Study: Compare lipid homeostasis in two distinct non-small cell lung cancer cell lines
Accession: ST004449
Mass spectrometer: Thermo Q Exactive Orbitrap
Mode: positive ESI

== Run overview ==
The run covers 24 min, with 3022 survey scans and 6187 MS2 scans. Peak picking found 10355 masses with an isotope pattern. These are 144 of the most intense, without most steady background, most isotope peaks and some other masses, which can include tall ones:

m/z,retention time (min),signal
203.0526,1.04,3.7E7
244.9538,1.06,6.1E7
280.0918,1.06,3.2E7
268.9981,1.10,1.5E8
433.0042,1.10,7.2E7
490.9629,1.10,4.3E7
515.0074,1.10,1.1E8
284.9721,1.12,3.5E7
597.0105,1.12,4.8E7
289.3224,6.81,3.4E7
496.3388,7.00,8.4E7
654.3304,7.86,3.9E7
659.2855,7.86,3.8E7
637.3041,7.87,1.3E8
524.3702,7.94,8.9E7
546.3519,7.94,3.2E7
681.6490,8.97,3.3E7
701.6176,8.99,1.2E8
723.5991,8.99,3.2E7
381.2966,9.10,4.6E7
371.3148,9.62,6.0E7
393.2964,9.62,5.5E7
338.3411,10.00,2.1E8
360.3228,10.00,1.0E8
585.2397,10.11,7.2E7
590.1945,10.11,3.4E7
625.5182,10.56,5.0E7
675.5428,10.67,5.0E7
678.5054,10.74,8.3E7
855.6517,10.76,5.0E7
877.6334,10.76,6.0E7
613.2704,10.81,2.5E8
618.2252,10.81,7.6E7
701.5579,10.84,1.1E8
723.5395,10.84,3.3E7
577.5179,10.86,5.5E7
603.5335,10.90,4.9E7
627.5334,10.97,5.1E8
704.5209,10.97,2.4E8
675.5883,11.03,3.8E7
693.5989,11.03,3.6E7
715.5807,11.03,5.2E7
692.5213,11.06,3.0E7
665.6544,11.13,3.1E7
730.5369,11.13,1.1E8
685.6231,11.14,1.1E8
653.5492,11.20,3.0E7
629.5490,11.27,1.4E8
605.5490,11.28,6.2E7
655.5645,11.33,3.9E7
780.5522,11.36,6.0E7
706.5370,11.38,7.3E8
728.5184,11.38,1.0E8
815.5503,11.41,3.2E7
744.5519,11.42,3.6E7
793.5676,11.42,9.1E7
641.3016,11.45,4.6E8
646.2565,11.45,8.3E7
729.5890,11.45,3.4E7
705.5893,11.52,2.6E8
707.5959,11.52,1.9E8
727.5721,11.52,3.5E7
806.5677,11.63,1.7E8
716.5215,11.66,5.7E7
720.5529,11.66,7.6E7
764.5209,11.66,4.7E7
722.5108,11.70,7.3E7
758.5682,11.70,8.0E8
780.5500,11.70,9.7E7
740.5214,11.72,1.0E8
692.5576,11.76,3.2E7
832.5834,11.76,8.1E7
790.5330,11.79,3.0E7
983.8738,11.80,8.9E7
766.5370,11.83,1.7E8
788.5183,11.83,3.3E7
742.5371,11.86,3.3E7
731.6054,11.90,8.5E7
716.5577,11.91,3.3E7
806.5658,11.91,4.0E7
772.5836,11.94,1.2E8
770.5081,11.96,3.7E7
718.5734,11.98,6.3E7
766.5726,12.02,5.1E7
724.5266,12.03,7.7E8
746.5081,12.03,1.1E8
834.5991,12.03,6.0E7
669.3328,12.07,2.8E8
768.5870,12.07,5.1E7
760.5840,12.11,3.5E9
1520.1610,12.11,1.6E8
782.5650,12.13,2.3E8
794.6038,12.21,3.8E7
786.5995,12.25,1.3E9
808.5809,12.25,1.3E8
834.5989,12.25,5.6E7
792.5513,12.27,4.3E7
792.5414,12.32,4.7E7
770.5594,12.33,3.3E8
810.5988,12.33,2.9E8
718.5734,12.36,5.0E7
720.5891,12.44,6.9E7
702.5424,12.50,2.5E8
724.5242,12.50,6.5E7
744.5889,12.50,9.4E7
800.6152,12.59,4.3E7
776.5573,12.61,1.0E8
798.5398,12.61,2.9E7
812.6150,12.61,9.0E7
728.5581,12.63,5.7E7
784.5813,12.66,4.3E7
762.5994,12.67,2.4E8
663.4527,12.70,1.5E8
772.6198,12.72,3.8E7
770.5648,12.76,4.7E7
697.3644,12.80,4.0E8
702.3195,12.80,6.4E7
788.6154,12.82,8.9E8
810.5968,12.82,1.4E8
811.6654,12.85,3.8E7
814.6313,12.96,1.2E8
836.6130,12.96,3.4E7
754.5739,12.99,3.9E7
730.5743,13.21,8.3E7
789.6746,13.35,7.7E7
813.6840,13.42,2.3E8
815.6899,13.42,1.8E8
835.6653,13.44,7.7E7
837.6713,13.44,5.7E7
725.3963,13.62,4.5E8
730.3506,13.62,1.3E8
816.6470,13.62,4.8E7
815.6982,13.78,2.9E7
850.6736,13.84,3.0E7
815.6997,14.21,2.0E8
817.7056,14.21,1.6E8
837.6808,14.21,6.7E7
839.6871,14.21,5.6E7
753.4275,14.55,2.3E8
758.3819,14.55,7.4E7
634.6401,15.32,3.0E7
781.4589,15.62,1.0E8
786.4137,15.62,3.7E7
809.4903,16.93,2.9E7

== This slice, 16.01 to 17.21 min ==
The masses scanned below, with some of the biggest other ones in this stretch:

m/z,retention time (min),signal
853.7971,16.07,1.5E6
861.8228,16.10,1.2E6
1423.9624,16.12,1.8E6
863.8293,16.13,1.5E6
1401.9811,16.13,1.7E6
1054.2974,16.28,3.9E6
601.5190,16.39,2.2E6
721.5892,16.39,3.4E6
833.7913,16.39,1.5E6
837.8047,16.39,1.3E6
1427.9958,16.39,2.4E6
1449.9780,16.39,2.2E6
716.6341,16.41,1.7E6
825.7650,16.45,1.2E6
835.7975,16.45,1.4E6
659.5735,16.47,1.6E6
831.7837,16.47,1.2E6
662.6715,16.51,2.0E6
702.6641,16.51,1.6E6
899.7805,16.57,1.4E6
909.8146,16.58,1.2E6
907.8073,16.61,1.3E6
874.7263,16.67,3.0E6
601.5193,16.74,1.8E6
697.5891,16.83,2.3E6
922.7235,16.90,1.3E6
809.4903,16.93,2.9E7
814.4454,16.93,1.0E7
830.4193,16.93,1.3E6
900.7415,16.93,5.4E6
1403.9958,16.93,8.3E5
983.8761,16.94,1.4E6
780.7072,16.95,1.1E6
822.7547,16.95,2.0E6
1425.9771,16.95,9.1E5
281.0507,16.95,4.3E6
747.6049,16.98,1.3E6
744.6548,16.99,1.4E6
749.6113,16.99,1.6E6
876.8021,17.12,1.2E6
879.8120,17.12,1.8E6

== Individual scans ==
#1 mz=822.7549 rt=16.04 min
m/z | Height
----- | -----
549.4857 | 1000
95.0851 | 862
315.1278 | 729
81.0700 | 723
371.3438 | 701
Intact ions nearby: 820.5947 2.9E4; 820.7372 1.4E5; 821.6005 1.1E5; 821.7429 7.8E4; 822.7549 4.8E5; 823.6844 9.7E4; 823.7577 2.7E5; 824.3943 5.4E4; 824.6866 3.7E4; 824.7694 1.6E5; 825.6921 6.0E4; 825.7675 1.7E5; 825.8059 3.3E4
Ion formula probably C51H100NO6+.
Fragment ions: m/z 81.0700 C6H9+; m/z 95.0851 C7H11+; m/z 549.4857 C35H65O4+

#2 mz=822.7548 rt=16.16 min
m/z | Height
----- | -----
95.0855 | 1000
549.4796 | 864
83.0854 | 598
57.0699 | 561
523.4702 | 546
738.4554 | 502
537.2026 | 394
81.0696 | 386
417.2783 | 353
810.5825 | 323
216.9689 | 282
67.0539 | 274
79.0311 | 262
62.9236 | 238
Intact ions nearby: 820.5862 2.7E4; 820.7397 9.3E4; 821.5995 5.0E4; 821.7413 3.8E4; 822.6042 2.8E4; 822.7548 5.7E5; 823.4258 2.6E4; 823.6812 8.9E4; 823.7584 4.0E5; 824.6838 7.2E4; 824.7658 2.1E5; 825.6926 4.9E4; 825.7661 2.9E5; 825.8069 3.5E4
Ion formula probably C51H100NO6+.
Fragment ions: m/z 57.0699 C4H9+; m/z 67.0539 C5H7+; m/z 81.0696 C6H9+; m/z 83.0854 C6H11+; m/z 95.0855 C7H11+; m/z 523.4702 C33H63O4+

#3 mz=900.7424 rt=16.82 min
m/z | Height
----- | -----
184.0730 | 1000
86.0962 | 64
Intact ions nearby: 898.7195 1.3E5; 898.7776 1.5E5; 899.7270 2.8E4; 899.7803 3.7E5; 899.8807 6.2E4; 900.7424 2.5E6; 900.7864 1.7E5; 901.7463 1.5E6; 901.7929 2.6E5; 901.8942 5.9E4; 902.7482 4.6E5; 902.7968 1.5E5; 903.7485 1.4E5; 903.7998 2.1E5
PC 44:1, C52H102NO8P, [M+H]+; phosphatidylcholine by its class-specific fragments.
Fragment ions: m/z 86.0962 C5H12N+; m/z 184.0730 C5H15NO4P+

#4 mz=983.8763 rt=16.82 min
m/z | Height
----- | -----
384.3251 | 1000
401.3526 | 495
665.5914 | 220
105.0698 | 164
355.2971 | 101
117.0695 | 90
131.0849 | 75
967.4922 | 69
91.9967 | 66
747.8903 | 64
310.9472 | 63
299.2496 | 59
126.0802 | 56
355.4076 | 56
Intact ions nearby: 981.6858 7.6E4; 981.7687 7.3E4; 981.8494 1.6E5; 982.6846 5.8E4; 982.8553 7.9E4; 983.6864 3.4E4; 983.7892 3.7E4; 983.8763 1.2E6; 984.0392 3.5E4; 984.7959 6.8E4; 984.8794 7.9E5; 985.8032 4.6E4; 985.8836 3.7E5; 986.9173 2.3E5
By mass alone: 131.0849 C10H11+, 117.0695 C9H9+, 105.0698 C8H9+.

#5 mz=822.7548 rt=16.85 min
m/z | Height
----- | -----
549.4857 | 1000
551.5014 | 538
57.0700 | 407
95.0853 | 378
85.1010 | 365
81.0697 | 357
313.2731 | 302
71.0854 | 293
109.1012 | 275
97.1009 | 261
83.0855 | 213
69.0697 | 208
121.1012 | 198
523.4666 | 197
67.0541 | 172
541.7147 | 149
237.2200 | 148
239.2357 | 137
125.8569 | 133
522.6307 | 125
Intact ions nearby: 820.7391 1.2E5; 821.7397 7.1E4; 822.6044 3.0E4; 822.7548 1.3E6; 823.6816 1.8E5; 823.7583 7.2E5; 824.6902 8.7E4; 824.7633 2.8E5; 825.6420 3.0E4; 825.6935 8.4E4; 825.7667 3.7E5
triacylglycerol; TG 48:1; C51H96O6; [M+NH4]+.
Fragment ions: m/z 57.0700 C4H9+; m/z 67.0541 C5H7+; m/z 69.0697 C5H9+; m/z 71.0854 C5H11+; m/z 81.0697 C6H9+; m/z 83.0855 C6H11+; m/z 85.1010 C6H13+; m/z 95.0853 C7H11+; m/z 97.1009 C7H13+; m/z 109.1012 C8H13+; m/z 121.1012 C9H13+; m/z 237.2200 C16H29O+; m/z 239.2357 C16H31O+; m/z 313.2731 C19H37O3+; m/z 549.4857 C35H65O4+; m/z 551.5014 C35H67O4+

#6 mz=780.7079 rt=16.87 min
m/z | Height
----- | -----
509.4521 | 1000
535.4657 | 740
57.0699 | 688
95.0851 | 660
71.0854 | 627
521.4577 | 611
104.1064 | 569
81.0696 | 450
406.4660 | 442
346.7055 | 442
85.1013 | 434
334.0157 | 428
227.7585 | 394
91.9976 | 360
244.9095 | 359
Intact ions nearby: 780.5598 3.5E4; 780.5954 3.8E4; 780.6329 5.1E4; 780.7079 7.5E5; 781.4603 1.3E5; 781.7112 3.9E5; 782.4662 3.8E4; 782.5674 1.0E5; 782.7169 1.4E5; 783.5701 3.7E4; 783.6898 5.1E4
Composition C48H94NO6+; not identified further.

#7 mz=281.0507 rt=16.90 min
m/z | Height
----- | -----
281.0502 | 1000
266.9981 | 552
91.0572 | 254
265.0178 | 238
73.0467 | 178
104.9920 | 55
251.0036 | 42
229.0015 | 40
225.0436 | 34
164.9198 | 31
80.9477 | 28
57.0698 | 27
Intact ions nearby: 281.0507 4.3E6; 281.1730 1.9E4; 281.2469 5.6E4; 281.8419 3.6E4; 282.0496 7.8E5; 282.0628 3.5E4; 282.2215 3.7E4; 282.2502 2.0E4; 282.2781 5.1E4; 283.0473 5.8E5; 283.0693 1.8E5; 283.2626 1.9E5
Reads as siloxane background ion. Estimated probability 0.95.

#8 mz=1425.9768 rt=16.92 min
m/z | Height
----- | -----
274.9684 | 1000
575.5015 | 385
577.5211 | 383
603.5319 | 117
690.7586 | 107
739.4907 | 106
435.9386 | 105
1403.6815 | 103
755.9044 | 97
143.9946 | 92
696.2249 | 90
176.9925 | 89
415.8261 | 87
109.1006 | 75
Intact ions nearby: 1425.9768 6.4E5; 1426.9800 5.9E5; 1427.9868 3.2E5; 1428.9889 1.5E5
Composition C77H144NaO17P2+; not identified further. This ion alone may not settle the call. Some main peaks are unassigned, so the spectrum may be mixed.

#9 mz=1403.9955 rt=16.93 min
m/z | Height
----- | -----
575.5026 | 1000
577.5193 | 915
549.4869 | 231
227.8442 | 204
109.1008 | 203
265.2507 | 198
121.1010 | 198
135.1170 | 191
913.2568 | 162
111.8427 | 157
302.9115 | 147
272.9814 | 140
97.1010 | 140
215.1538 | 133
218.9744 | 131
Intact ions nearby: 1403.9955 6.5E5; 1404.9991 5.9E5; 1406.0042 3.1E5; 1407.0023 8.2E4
Composition C77H145O17P2+; not identified further. Some main peaks are unassigned, so the spectrum may be mixed.

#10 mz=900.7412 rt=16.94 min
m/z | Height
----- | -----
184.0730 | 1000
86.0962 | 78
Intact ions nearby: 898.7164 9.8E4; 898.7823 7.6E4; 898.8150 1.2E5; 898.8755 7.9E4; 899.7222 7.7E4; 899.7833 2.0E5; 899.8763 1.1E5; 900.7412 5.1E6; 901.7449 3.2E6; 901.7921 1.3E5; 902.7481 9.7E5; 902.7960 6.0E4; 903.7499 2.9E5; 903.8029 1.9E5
C52H103NO8P+; most likely C52H102NO8P as [M+H]+. No structure assigned. Estimated probability 1.00.
Fragment ions: m/z 86.0962 C5H12N+; m/z 184.0730 C5H15NO4P+

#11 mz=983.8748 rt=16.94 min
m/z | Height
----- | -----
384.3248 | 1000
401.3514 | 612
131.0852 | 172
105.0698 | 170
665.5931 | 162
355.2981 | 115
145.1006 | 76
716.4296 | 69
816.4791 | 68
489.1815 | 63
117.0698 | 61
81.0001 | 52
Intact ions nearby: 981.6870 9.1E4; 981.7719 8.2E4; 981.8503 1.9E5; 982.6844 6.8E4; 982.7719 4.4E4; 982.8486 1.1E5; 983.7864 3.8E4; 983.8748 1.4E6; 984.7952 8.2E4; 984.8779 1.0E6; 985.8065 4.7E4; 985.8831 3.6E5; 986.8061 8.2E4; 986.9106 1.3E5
By mass alone: 145.1006 C11H13+, 131.0852 C10H11+, 117.0698 C9H9+, 105.0698 C8H9+.

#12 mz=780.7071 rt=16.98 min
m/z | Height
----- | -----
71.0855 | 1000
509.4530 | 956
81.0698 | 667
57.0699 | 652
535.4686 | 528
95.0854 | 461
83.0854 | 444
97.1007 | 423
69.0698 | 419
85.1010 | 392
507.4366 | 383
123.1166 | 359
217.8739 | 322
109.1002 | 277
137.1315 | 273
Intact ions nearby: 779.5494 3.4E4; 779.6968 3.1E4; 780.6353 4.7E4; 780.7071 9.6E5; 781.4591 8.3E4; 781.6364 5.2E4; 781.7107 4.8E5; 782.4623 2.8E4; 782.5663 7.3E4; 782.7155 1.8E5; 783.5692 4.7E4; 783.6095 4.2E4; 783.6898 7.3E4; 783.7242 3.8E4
C48H94NO6+; most likely C48H90O6 as [M+NH4]+. No structure assigned. Estimated probability 0.94.
Fragment ions: m/z 57.0699 C4H9+; m/z 69.0698 C5H9+; m/z 71.0855 C5H11+; m/z 81.0698 C6H9+; m/z 83.0854 C6H11+; m/z 85.1010 C6H13+; m/z 95.0854 C7H11+; m/z 97.1007 C7H13+; m/z 109.1002 C8H13+; m/z 123.1166 C9H15+; m/z 137.1315 C10H17+

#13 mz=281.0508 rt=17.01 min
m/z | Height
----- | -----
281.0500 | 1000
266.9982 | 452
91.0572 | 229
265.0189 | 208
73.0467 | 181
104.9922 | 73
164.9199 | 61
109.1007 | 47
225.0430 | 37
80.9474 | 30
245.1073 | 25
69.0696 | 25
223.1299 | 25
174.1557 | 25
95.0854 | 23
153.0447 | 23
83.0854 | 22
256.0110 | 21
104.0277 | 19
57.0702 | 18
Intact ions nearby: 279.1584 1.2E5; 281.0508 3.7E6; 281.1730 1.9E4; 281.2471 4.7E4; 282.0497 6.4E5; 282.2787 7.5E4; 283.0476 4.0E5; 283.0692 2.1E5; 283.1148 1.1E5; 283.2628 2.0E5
Reads as siloxane background ion. Estimated probability 0.95.

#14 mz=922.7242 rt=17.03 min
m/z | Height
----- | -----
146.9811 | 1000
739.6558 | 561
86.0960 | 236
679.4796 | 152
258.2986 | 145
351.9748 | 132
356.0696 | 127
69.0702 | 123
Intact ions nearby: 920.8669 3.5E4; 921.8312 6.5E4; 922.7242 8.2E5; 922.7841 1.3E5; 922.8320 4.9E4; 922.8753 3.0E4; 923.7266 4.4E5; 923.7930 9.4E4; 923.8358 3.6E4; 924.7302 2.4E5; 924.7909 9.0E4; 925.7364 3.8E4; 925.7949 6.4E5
This mass peaks at the same time as that of scan 3, and the two masses fit one molecule, C52H102NO8P, as [M+H]+ there and [M+Na]+ here. Likely the lipid PC 44:1 (C52H102NO8P, [M+Na]+). This ion alone may not settle the call. Estimated probability 0.90.
Fragment ions: m/z 69.0702 C5H9+; m/z 86.0960 C5H12N+; m/z 146.9811 C2H5NaO4P+

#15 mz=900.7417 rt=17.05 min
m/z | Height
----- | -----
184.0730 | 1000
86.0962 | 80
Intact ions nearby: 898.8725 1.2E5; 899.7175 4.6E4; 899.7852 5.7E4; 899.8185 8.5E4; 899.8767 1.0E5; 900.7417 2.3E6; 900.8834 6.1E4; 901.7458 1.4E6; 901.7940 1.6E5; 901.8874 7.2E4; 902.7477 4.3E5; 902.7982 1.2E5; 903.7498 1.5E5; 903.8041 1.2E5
PC 44:1, C52H102NO8P, [M+H]+; phosphatidylcholine by its class-specific fragments.
Fragment ions: m/z 86.0962 C5H12N+; m/z 184.0730 C5H15NO4P+

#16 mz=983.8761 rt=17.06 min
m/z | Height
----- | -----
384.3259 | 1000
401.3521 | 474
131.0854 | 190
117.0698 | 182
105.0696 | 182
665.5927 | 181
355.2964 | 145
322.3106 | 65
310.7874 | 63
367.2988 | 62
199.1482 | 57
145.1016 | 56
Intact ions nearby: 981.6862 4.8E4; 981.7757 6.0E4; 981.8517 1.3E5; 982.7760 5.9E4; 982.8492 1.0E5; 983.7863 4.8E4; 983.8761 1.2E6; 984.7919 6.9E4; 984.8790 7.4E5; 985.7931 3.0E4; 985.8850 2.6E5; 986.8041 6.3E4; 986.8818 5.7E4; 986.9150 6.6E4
By mass alone: 131.0854 C10H11+, 117.0698 C9H9+, 105.0696 C8H9+.

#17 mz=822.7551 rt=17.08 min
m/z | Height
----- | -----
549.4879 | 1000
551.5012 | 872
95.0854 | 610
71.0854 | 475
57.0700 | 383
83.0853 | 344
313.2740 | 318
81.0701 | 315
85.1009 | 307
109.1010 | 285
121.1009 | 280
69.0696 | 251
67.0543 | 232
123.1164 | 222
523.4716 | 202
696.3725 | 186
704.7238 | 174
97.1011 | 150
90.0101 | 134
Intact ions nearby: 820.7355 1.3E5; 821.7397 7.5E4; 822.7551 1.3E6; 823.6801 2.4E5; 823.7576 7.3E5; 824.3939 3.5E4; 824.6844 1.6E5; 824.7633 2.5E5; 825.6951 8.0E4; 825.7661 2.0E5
triacylglycerol; TG 48:1; C51H96O6; [M+NH4]+.
Fragment ions: m/z 57.0700 C4H9+; m/z 67.0543 C5H7+; m/z 69.0696 C5H9+; m/z 71.0854 C5H11+; m/z 81.0701 C6H9+; m/z 83.0853 C6H11+; m/z 85.1009 C6H13+; m/z 95.0854 C7H11+; m/z 97.1011 C7H13+; m/z 109.1010 C8H13+; m/z 121.1009 C9H13+; m/z 123.1164 C9H15+; m/z 313.2740 C19H37O3+; m/z 523.4716 C33H63O4+; m/z 549.4879 C35H65O4+; m/z 551.5012 C35H67O4+; m/z 704.7238 C47H94NO2+

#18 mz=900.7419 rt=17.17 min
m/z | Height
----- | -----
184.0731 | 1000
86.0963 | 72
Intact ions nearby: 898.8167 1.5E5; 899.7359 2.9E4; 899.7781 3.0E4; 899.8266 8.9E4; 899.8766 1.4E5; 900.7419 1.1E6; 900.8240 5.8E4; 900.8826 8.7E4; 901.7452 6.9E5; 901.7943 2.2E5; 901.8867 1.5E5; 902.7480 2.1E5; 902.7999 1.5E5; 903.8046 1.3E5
Fragments are those of a phosphatidylcholine. Mass fits PC 44:1, C52H102NO8P, as [M+H]+.
Fragment ions: m/z 86.0963 C5H12N+; m/z 184.0731 C5H15NO4P+

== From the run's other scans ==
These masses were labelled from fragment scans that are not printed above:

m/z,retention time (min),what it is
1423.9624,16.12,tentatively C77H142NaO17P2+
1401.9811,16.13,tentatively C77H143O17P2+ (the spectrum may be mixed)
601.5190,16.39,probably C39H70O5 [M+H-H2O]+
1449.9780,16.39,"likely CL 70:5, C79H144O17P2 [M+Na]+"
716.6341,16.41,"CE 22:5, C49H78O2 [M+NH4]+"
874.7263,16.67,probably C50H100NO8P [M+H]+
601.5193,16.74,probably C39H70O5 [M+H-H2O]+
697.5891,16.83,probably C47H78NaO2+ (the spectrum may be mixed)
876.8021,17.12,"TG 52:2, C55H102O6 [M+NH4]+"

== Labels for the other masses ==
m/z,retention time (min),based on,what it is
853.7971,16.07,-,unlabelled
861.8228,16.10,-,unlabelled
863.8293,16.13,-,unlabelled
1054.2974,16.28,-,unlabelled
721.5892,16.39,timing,probably [M+Na]+ of the molecule that gives 716.6341 (CE 22:5)
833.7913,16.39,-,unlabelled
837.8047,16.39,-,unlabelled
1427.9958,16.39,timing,probably [M+H]+ of the molecule that gives 1449.9780 (likely CL 70:5)
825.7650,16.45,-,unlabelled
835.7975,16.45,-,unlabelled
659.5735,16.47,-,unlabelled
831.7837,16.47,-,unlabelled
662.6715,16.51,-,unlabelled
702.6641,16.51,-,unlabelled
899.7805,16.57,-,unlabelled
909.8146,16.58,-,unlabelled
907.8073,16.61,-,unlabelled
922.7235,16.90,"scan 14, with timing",probably [M+Na]+ of the molecule that gives 900.7415 (PC 44:1)
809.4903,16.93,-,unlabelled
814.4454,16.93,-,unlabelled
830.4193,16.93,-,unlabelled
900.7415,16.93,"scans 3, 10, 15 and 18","PC 44:1, C52H102NO8P [M+H]+"
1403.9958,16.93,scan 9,probably C77H145O17P2+ (the spectrum may be mixed)
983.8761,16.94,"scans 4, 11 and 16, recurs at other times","unlabelled (perhaps background, or a peak's tail)"
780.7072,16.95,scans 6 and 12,probably C48H90O6 [M+NH4]+
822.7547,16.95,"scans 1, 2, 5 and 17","TG 48:1, C51H96O6 [M+NH4]+"
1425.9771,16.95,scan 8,probably C77H144NaO17P2+ (the spectrum may be mixed)
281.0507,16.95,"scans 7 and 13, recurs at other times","probably a siloxane background ion (perhaps background, or a peak's tail)"
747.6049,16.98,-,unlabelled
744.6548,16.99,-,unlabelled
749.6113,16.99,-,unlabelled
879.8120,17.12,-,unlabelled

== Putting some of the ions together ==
- At 16.39 min, 2 masses probably come from one molecule, likely CL 70:5 (C79H144O17P2): 1449.9780 [M+Na]+ and 1427.9958 [M+H]+.
- At 16.41 min, 2 masses probably come from one molecule, CE 22:5 (C49H78O2): 716.6341 [M+NH4]+ and 721.5892 [M+Na]+.
- At 16.93 min, 2 masses probably come from one molecule, PC 44:1 (C52H102NO8P): 900.7415 [M+H]+ and 922.7235 [M+Na]+.